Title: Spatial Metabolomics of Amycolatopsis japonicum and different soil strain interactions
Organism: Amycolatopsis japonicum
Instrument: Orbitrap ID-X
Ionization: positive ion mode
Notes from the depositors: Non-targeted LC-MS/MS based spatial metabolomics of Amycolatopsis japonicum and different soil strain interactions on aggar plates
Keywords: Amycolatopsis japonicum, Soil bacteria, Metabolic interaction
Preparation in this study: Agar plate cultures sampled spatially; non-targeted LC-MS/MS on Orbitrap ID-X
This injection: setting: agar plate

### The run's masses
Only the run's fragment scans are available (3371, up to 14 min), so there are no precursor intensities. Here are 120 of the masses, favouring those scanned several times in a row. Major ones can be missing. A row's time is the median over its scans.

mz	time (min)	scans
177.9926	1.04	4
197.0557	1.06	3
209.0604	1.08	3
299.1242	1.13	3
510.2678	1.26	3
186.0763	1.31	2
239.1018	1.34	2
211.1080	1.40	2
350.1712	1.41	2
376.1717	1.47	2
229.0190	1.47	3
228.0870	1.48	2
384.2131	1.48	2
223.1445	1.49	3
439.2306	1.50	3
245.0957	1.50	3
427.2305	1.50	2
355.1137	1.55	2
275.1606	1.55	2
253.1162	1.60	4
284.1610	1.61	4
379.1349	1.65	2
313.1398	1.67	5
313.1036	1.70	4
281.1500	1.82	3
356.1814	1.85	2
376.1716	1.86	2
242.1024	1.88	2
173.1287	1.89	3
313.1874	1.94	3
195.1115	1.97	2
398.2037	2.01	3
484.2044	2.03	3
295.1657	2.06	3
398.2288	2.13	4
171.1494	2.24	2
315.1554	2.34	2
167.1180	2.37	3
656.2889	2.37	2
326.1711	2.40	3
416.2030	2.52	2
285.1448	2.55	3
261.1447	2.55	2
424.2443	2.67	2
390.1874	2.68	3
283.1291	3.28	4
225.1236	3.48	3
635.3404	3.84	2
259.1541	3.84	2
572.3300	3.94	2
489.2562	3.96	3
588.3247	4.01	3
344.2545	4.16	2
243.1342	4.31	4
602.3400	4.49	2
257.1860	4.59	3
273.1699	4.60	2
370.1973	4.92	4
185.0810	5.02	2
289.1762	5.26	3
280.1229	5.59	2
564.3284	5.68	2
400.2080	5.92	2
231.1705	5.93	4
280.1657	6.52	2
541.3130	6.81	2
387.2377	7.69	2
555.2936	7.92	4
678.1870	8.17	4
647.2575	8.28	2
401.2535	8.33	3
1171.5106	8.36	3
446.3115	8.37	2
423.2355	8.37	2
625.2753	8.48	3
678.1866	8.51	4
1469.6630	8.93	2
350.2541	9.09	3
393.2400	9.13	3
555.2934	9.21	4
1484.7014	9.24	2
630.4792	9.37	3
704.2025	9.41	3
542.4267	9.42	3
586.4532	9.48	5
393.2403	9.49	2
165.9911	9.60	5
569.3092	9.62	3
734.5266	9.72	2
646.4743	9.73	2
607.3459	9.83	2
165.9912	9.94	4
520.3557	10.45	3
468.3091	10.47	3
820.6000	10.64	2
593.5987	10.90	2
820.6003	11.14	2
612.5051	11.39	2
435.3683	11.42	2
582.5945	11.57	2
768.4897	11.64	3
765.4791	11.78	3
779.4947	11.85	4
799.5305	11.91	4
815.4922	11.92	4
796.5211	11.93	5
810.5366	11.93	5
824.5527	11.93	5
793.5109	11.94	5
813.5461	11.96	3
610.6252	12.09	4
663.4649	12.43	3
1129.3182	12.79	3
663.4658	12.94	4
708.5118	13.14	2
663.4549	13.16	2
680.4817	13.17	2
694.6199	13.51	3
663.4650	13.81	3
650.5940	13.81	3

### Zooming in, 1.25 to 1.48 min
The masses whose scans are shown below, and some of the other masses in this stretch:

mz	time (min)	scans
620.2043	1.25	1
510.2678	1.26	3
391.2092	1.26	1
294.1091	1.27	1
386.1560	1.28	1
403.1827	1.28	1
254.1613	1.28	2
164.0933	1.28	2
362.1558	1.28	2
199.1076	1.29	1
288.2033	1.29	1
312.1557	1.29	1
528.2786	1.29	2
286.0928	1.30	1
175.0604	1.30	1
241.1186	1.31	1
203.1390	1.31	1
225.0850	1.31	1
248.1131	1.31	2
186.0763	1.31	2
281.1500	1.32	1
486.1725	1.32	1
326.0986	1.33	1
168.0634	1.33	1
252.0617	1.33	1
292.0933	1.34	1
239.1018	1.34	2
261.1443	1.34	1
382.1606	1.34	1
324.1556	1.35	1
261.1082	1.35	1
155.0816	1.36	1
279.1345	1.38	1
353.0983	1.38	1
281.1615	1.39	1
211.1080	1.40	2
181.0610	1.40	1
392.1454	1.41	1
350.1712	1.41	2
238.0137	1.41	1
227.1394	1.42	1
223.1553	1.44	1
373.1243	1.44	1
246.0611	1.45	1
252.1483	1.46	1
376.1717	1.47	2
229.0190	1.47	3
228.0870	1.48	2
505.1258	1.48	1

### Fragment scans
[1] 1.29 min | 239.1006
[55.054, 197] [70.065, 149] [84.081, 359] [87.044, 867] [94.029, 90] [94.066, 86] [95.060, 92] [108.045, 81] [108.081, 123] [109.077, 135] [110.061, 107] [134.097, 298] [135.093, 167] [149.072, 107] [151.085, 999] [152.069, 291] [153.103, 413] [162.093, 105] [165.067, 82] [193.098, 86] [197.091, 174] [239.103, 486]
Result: The ion is C9H16N2NaO4+.

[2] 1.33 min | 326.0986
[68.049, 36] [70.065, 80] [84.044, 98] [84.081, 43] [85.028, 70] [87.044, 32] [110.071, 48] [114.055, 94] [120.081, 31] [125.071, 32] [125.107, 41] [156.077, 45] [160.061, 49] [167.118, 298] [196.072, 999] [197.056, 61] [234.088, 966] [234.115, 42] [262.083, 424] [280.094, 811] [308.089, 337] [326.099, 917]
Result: Level 4: C13H15N3O7 | [M+H]+.
Assigned peaks:
326.099: precursor
308.089: C13H14N3O6+
280.094: C12H14N3O5+
262.083: C12H12N3O4+
234.088: C11H12N3O3+
197.056: C8H9N2O4+
196.072: C8H10N3O3+
160.061: C6H10NO4+
156.077: C6H10N3O2+
125.107: C7H13N2+
114.055: C5H8NO2+
110.071: C5H8N3+
85.028: C4H5O2+
84.081: C5H10N+
84.044: C4H6NO+
70.065: C4H8N+

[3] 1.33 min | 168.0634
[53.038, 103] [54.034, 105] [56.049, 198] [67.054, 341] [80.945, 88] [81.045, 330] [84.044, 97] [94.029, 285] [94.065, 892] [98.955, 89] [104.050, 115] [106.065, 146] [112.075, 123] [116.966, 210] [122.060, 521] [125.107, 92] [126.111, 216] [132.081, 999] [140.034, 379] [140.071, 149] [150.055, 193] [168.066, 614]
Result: C8H10NO3+; most likely C8H9NO3 as [M+H]+. No structure assigned. Confidence 0.78.
Assigned peaks:
168.066: precursor
150.055: C8H8NO2+
140.071: C7H10NO2+
140.034: C6H6NO3+
122.060: C7H8NO+
112.075: C6H10NO+
106.065: C7H8N+
104.050: C7H6N+
94.065: C6H8N+
94.029: C5H4NO+
84.044: C4H6NO+
67.054: C5H7+
56.049: C3H6N+
54.034: C3H4N+
53.038: C4H5+

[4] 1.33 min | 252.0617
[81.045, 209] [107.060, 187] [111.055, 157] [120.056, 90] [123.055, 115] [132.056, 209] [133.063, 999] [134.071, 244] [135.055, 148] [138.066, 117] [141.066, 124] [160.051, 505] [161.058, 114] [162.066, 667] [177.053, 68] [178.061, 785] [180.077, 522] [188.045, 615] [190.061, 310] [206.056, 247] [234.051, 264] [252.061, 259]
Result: C10H10N3O5+; most likely C10H9N3O5 as [M+H]+. No structure assigned. Confidence 0.97.
Assigned peaks:
252.061: precursor
234.051: C10H8N3O4+
206.056: C9H8N3O3+
190.061: C9H8N3O2+
188.045: C9H6N3O2+
180.077: C8H10N3O2+
178.061: C8H8N3O2+
162.066: C8H8N3O+
161.058: C8H7N3O+•
160.051: C8H6N3O+
138.066: C6H8N3O+
135.055: C7H7N2O+
134.071: C7H8N3+
133.063: C7H7N3+•
132.056: C7H6N3+
123.055: C6H7N2O+
120.056: C6H6N3+
111.055: C5H7N2O+
107.060: C6H7N2+
81.045: C4H5N2+

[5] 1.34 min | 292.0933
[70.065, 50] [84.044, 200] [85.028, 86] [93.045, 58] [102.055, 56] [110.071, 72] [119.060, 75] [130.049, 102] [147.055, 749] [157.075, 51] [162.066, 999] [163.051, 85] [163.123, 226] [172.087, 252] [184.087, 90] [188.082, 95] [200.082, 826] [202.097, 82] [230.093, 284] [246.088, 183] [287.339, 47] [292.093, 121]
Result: C13H14N3O5+; most likely C13H13N3O5 as [M+H]+. No structure assigned. Confidence 0.86.
Ranked candidates for C13H13N3O5 [M+H]+:
O=C(O)CCC(NC(=O)c1ccc2nccn2c1)C(=O)O (in silico): 0.09
2-(3H-benzimidazole-5-carbonylamino)pentanedioic acid, O=C(O)CCC(NC(=O)c1ccc2nc[nH]c2c1)C(=O)O: 0.04
something else: 0.87
Assigned peaks:
292.093: precursor
246.088: C12H12N3O3+
230.093: C12H12N3O2+
202.097: C11H12N3O+
200.082: C11H10N3O+
188.082: C10H10N3O+
184.087: C11H10N3+
172.087: C10H10N3+
163.051: C8H7N2O2+
162.066: C8H8N3O+
157.075: C10H9N2+
147.055: C8H7N2O+
130.049: C5H8NO3+
119.060: C7H7N2+
110.071: C5H8N3+
102.055: C4H8NO2+
93.045: C5H5N2+
85.028: C4H5O2+
84.044: C4H6NO+
70.065: C4H8N+

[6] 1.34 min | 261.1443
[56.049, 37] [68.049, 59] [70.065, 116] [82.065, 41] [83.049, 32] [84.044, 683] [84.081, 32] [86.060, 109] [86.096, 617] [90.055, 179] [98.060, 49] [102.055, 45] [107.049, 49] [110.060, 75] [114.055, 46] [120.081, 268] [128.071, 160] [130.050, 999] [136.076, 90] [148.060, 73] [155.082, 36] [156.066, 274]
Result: Tentatively Leu-Glu, CC(C)CC(N)C(=O)NC(CCC(=O)O)C(=O)O or a related isomer (C11H20N2O5, [M+H]+). Confidence 0.58.
Assigned peaks:
156.066: C7H10NO3+
148.060: C5H10NO4+
136.076: C8H10NO+
130.050: C5H8NO3+
128.071: C6H10NO2+
120.081: C8H10N+
114.055: C5H8NO2+
110.060: C6H8NO+
107.049: C7H7O+
102.055: C4H8NO2+
98.060: C5H8NO+
90.055: C3H8NO2+
86.096: C5H12N+
86.060: C4H8NO+
84.044: C4H6NO+
82.065: C5H8N+
70.065: C4H8N+
68.049: C4H6N+

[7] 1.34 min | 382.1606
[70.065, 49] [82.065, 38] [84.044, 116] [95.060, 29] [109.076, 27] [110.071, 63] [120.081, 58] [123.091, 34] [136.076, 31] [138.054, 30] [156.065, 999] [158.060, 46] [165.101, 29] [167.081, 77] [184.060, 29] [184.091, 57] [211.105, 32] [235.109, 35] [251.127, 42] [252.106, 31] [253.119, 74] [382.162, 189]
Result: C17H24N3O7+; most likely C17H23N3O7 as [M+H]+. No structure assigned. A better scan would help confirm this. Confidence 0.84.
Ranked candidates for C17H23N3O7 [M+H]+:
Phe-Glu-Ser, NC(Cc1ccccc1)C(=O)NC(CCC(=O)O)C(=O)NC(CO)C(=O)O: 0.06
Phe-Ser-Glu, NC(Cc1ccccc1)C(=O)NC(CO)C(=O)NC(CCC(=O)O)C(=O)O: 0.05
NC(Cc1ccccc1)C(=O)NC(CNC(CCC(=O)O)C(=O)O)C(=O)O (in silico): 0.03
something else: 0.86
Assigned peaks:
382.162: precursor
253.119: C12H17N2O4+
251.127: C14H19O4+
167.081: C8H11N2O2+
158.060: C10H8NO+
156.065: C7H10NO3+
120.081: C8H10N+
110.071: C5H8N3+
84.044: C4H6NO+
70.065: C4H8N+

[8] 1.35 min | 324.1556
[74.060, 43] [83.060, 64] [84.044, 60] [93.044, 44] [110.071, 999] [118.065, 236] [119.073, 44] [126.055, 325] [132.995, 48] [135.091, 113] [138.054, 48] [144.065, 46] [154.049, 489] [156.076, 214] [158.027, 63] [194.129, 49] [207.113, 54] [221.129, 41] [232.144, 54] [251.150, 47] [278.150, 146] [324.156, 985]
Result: C15H22N3O5+; most likely C15H21N3O5 as [M+H]+. No structure assigned. Confidence 0.82.
Assigned peaks:
324.156: precursor
278.150: C14H20N3O3+
232.144: C13H18N3O+
207.113: C11H15N2O2+
194.129: C10H16N3O+
156.076: C6H10N3O2+
154.049: C7H8NO3+
144.065: C6H10NO3+
138.054: C7H8NO2+
135.091: C8H11N2+
126.055: C6H8NO2+
118.065: C8H8N+
110.071: C5H8N3+
93.044: C5H5N2+
84.044: C4H6NO+
83.060: C4H7N2+
74.060: C3H8NO+

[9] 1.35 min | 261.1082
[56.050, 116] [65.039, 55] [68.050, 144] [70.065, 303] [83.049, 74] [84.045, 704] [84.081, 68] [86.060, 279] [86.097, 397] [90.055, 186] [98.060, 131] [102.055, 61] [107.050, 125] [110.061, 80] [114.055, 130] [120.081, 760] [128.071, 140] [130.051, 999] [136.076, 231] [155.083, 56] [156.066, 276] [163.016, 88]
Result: C10H17N2O6+; most likely C10H16N2O6 as [M+H]+. No structure assigned. Confidence 1.00.
Assigned peaks:
136.076: C8H10NO+
130.051: C5H8NO3+
128.071: C6H10NO2+
120.081: C8H10N+
114.055: C5H8NO2+
110.061: C6H8NO+
107.050: C7H7O+
102.055: C4H8NO2+
98.060: C5H8NO+
90.055: C3H8NO2+
86.097: C5H12N+
86.060: C4H8NO+
84.081: C5H10N+
84.045: C4H6NO+
83.049: C5H7O+
70.065: C4H8N+
68.050: C4H6N+
65.039: C5H5+
56.050: C3H6N+

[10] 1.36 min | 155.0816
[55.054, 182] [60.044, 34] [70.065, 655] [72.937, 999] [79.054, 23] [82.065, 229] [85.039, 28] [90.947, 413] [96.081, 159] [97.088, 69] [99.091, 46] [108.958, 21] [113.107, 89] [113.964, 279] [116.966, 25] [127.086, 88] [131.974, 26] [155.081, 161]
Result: Best ion formula, uncertain: C7H11N2O2+. Some main peaks are unassigned, so the spectrum may be mixed.

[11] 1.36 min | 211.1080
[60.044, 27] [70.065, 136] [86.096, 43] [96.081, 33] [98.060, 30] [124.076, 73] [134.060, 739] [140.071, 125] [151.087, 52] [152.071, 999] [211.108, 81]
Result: The ion is C10H15N2O3+. Confidence 1.00.
Assigned peaks:
211.108: precursor
152.071: C8H10NO2+
151.087: C8H11N2O+
140.071: C7H10NO2+
134.060: C8H8NO+
124.076: C7H10NO+
86.096: C5H12N+
70.065: C4H8N+

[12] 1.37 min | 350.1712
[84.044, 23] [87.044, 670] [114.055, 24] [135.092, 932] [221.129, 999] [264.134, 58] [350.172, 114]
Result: Best ion formula, uncertain: C17H24N3O5+. This ion alone may not settle the call. Confidence 0.66.
Assigned peaks:
350.172: precursor
264.134: C13H18N3O3+
221.129: C12H17N2O2+
135.092: C8H11N2+
87.044: C4H7O2+

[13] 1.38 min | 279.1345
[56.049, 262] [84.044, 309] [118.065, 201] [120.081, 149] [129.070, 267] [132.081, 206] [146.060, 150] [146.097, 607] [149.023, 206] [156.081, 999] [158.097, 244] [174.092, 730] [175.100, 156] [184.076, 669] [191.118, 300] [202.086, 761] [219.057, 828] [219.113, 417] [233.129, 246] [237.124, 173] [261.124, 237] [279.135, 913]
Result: Neutral losses: H2O to 261.124, C2H2O to 237.124, CH2O2 to 233.129, C2H4O2 to 219.113. Fragments with one fitting formula: 158.097 C11H12N+, 156.081 C11H10N+, 146.097 C10H12N+, 132.081 C9H10N+, 129.070 C10H9+, 120.081 C8H10N+, 118.065 C8H8N+, 84.044 C4H6NO+, 56.049 C3H6N+. Possible markers: 84.044 (glutamate or glutamine fragment).

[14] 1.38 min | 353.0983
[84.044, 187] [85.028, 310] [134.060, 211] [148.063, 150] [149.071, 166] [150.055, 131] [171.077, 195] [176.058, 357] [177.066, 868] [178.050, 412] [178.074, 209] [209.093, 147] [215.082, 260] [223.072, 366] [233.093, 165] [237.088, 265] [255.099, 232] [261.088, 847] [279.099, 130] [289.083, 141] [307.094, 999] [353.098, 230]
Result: The ion is C15H17N2O8+. Confidence 0.92.
Assigned peaks:
353.098: precursor
289.083: C14H13N2O5+
261.088: C13H13N2O4+
237.088: C11H13N2O4+
233.093: C12H13N2O3+
223.072: C10H11N2O4+
178.074: C9H10N2O2+•
178.050: C9H8NO3+
177.066: C9H9N2O2+
176.058: C9H8N2O2+•
171.077: C7H11N2O3+
150.055: C8H8NO2+
149.071: C8H9N2O+
148.063: C8H8N2O+•
134.060: C8H8NO+
85.028: C4H5O2+
84.044: C4H6NO+

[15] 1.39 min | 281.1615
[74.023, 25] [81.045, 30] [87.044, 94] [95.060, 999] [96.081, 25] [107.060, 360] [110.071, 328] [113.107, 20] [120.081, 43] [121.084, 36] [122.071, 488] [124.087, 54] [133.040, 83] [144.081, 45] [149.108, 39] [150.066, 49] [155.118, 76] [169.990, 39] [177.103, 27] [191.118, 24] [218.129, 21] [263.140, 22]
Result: C13H21N4O3+; most likely C13H20N4O3 as [M+H]+. No structure assigned. Confidence 0.95. Class: Carboxylic acids and derivatives.
Assigned peaks:
155.118: C8H15N2O+
150.066: C7H8N3O+
144.081: C10H10N+
133.040: C7H5N2O+
124.087: C6H10N3+
122.071: C6H8N3+
120.081: C8H10N+
110.071: C5H8N3+
107.060: C6H7N2+
95.060: C5H7N2+
87.044: C4H7O2+

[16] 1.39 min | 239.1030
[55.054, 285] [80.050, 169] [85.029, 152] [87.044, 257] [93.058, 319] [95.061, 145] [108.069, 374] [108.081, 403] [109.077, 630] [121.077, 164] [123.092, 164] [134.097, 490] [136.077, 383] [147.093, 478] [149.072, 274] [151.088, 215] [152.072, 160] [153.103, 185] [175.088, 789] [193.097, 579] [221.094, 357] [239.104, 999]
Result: Neutral losses: CH2O2 to 193.097, C3H2O3 to 153.103. Fragments with one fitting formula: 95.061 C5H7N2+, 87.044 C4H7O2+, 85.029 C4H5O2+, 80.050 C5H6N+, 55.054 C4H7+.

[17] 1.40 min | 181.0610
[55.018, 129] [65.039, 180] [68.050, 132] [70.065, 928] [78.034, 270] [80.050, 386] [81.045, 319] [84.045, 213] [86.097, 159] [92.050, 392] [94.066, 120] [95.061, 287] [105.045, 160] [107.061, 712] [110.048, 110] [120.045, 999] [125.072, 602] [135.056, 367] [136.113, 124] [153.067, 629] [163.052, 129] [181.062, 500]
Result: Neutral losses: CO to 153.067, CH2O2 to 135.056, C2H2O3 to 107.061, C3H2O3 to 95.061. Fragments with one fitting formula: 105.045 C6H5N2+, 95.061 C5H7N2+, 94.066 C6H8N+, 92.050 C6H6N+, 84.045 C4H6NO+, 81.045 C4H5N2+, 80.050 C5H6N+, 78.034 C5H4N+, 70.065 C4H8N+, 68.050 C4H6N+, 65.039 C5H5+, 55.018 C3H3O+. Possible markers: 84.045 (glutamate or glutamine fragment), 70.065 (proline immonium).

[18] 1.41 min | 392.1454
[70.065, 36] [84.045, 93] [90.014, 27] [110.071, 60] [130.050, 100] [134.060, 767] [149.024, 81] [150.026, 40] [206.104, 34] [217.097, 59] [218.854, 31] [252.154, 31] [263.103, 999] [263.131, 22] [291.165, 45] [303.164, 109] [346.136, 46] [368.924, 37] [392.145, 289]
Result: Neutral losses: C5H7NO3 to 263.103. Fragments with one fitting formula: 130.050 C5H8NO3+, 110.071 C5H8N3+, 84.045 C4H6NO+.

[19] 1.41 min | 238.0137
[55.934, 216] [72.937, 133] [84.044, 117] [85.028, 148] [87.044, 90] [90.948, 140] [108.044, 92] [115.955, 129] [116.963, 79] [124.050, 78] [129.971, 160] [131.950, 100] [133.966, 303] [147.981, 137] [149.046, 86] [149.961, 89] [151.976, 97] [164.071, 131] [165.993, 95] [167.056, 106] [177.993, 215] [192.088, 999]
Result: Probably not a sample metabolite as such: iron adduct ion, FeC6H14O6+. Confidence 0.85.

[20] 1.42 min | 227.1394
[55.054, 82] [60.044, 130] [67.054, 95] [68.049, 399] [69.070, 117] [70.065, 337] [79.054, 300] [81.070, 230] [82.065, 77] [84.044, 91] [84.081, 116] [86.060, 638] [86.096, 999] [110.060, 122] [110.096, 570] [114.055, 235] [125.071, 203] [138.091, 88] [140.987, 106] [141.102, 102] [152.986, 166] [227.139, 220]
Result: C11H19N2O3+; most likely C11H18N2O3 as [M+H]+. No structure assigned. Confidence 0.98.
Ranked candidates for C11H18N2O3 [M+H]+:
CC(C)CC1NC(=O)C2C(O)CCN2C1=O: 0.15
CC(C)CC1N=C(O)C2CCC(O)N2C1=O: 0.06
cyclo(L-Leu-L-4-Hyp), CC(C)CC1NC(=O)C2CC(O)CN2C1=O: 0.06
something else: 0.73
Assigned peaks:
227.139: precursor
141.102: C7H13N2O+
138.091: C8H12NO+
125.071: C6H9N2O+
114.055: C5H8NO2+
110.096: C7H12N+
110.060: C6H8NO+
86.096: C5H12N+
86.060: C4H8NO+
84.081: C5H10N+
84.044: C4H6NO+
82.065: C5H8N+
81.070: C6H9+
79.054: C6H7+
70.065: C4H8N+
69.070: C5H9+
68.049: C4H6N+
67.054: C5H7+
60.044: C2H6NO+
55.054: C4H7+

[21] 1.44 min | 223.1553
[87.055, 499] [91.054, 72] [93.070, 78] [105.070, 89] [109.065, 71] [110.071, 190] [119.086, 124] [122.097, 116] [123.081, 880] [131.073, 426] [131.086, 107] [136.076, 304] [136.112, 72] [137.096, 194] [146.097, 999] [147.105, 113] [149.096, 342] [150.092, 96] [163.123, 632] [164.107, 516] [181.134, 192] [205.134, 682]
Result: Tentatively 2-amino-N-cyclopentyl-3-(1H-imidazol-5-yl)propanamide, NC(Cc1cnc[nH]1)C(=O)NC1CCCC1 or a related isomer (C11H18N4O, [M+H]+). A better scan would help confirm this. Confidence 0.51.
Ranked candidates for C11H18N4O [M+H]+:
2-amino-N-cyclopentyl-3-(1H-imidazol-5-yl)propanamide, NC(Cc1cnc[nH]1)C(=O)NC1CCCC1: 0.18
2-(cyclopentylamino)-3-(1H-imidazol-5-yl)propanamide, NC(=O)C(Cc1cnc[nH]1)NC1CCCC1: 0.09
2-amino-3-(1H-imidazol-5-yl)-1-piperidin-1-ylpropan-1-one, NC(Cc1cnc[nH]1)C(=O)N1CCCCC1: 0.04
something else: 0.69
Assigned peaks:
181.134: C10H17N2O+
164.107: C10H14NO+
163.123: C10H15N2+
150.092: C9H12NO+
147.105: C10H13N+•
146.097: C10H12N+
137.096: C9H13O+
136.112: C9H14N+
136.076: C8H10NO+
131.073: C9H9N+•
123.081: C8H11O+
122.097: C8H12N+
119.086: C9H11+
110.071: C5H8N3+
109.065: C7H9O+
105.070: C8H9+
93.070: C7H9+
91.054: C7H7+
87.055: C3H7N2O+

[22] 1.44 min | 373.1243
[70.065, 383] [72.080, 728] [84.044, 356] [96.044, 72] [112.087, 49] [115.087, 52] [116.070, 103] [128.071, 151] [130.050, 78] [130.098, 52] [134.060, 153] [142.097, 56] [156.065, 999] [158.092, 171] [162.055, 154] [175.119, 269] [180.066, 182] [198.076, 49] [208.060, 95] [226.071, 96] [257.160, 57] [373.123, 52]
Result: C15H21N2O9+; most likely C15H20N2O9 as [M+H]+. No structure assigned. Confidence 0.72.
Assigned peaks:
373.123: precursor
226.071: C10H12NO5+
208.060: C10H10NO4+
198.076: C9H12NO4+
180.066: C9H10NO3+
162.055: C9H8NO2+
156.065: C7H10NO3+
134.060: C8H8NO+
130.050: C5H8NO3+
128.071: C6H10NO2+
116.070: C5H10NO2+
115.087: C5H11N2O+
96.044: C5H6NO+
84.044: C4H6NO+
72.080: C4H10N+
70.065: C4H8N+

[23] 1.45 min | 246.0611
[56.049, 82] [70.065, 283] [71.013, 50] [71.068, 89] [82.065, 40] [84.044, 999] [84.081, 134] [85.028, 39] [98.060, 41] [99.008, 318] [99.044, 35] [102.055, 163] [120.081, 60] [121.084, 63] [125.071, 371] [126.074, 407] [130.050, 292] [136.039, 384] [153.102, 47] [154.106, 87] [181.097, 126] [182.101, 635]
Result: C9H12NO7+; most likely C9H11NO7 as [M+H]+. No structure assigned. Confidence 0.83.
Ranked candidates for C9H11NO7 [M+H]+:
2-[[(Z)-3-carboxyprop-2-enoyl]amino]pentanedioic acid, O=C(O)C=CC(=O)NC(CCC(=O)O)C(=O)O: 0.35
NC(CCC(=O)OC(=O)C=CC(=O)O)C(=O)O: 0.12
NC(CCC(=O)O)C(=O)OC(=O)C=CC(=O)O: 0.04
something else: 0.49
Assigned peaks:
136.039: C7H6NO2+
130.050: C5H8NO3+
102.055: C4H8NO2+
99.008: C4H3O3+
98.060: C5H8NO+
84.081: C5H10N+
84.044: C4H6NO+
71.013: C3H3O2+
70.065: C4H8N+
56.049: C3H6N+

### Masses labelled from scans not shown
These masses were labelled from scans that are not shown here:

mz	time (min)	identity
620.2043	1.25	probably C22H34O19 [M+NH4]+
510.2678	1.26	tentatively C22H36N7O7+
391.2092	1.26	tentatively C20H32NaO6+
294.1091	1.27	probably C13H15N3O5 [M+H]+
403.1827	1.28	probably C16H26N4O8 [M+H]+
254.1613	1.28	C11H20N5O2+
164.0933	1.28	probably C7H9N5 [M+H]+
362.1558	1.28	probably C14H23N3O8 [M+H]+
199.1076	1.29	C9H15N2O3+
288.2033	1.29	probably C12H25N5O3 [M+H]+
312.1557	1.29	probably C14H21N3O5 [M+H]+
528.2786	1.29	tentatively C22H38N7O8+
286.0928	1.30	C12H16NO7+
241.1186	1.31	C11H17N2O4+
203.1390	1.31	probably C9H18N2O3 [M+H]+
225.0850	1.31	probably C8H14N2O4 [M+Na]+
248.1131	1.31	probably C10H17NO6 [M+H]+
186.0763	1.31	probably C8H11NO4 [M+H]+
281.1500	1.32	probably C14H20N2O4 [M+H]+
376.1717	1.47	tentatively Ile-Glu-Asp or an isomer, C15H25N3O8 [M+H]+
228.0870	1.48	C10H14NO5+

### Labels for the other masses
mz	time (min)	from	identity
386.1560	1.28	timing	probably [M+H-NH3]+ of the molecule that gives 403.1827 (C16H26N4O8)
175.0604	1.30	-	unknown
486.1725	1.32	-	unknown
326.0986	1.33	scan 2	probably C13H15N3O7 [M+H]+
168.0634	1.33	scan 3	probably C8H9NO3 [M+H]+
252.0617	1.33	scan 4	probably C10H9N3O5 [M+H]+
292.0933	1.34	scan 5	probably C13H13N3O5 [M+H]+
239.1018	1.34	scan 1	probably C9H16N2NaO4+
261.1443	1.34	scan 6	tentatively Leu-Glu or an isomer, C11H20N2O5 [M+H]+
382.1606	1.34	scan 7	probably C17H23N3O7 [M+H]+
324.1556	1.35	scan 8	probably C15H21N3O5 [M+H]+
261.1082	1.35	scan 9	probably C10H16N2O6 [M+H]+
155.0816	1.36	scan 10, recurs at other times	tentatively C7H11N2O2+ (the spectrum may be mixed) (perhaps background, or a peak's tail)
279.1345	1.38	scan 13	unknown
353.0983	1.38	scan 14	C15H17N2O8+
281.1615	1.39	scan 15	probably C13H20N4O3 [M+H]+
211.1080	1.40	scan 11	C10H15N2O3+
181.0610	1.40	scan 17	unknown
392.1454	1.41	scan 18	unknown
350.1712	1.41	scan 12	tentatively C17H24N3O5+
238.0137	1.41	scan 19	probably an iron adduct ion
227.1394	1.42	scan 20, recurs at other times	probably C11H18N2O3 [M+H]+ (perhaps background, or a peak's tail)
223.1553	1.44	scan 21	tentatively 2-amino-N-cyclopentyl-3-(1H-imidazol-5-yl)propanamide or an isomer, C11H18N4O [M+H]+
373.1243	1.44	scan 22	probably C15H20N2O9 [M+H]+
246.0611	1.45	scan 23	probably C9H11NO7 [M+H]+
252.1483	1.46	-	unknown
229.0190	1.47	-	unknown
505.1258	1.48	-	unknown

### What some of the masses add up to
- At 1.28 min, 2 masses probably come from one molecule, C16H26N4O8: 403.1827 [M+H]+ and 386.1560 [M+H-NH3]+.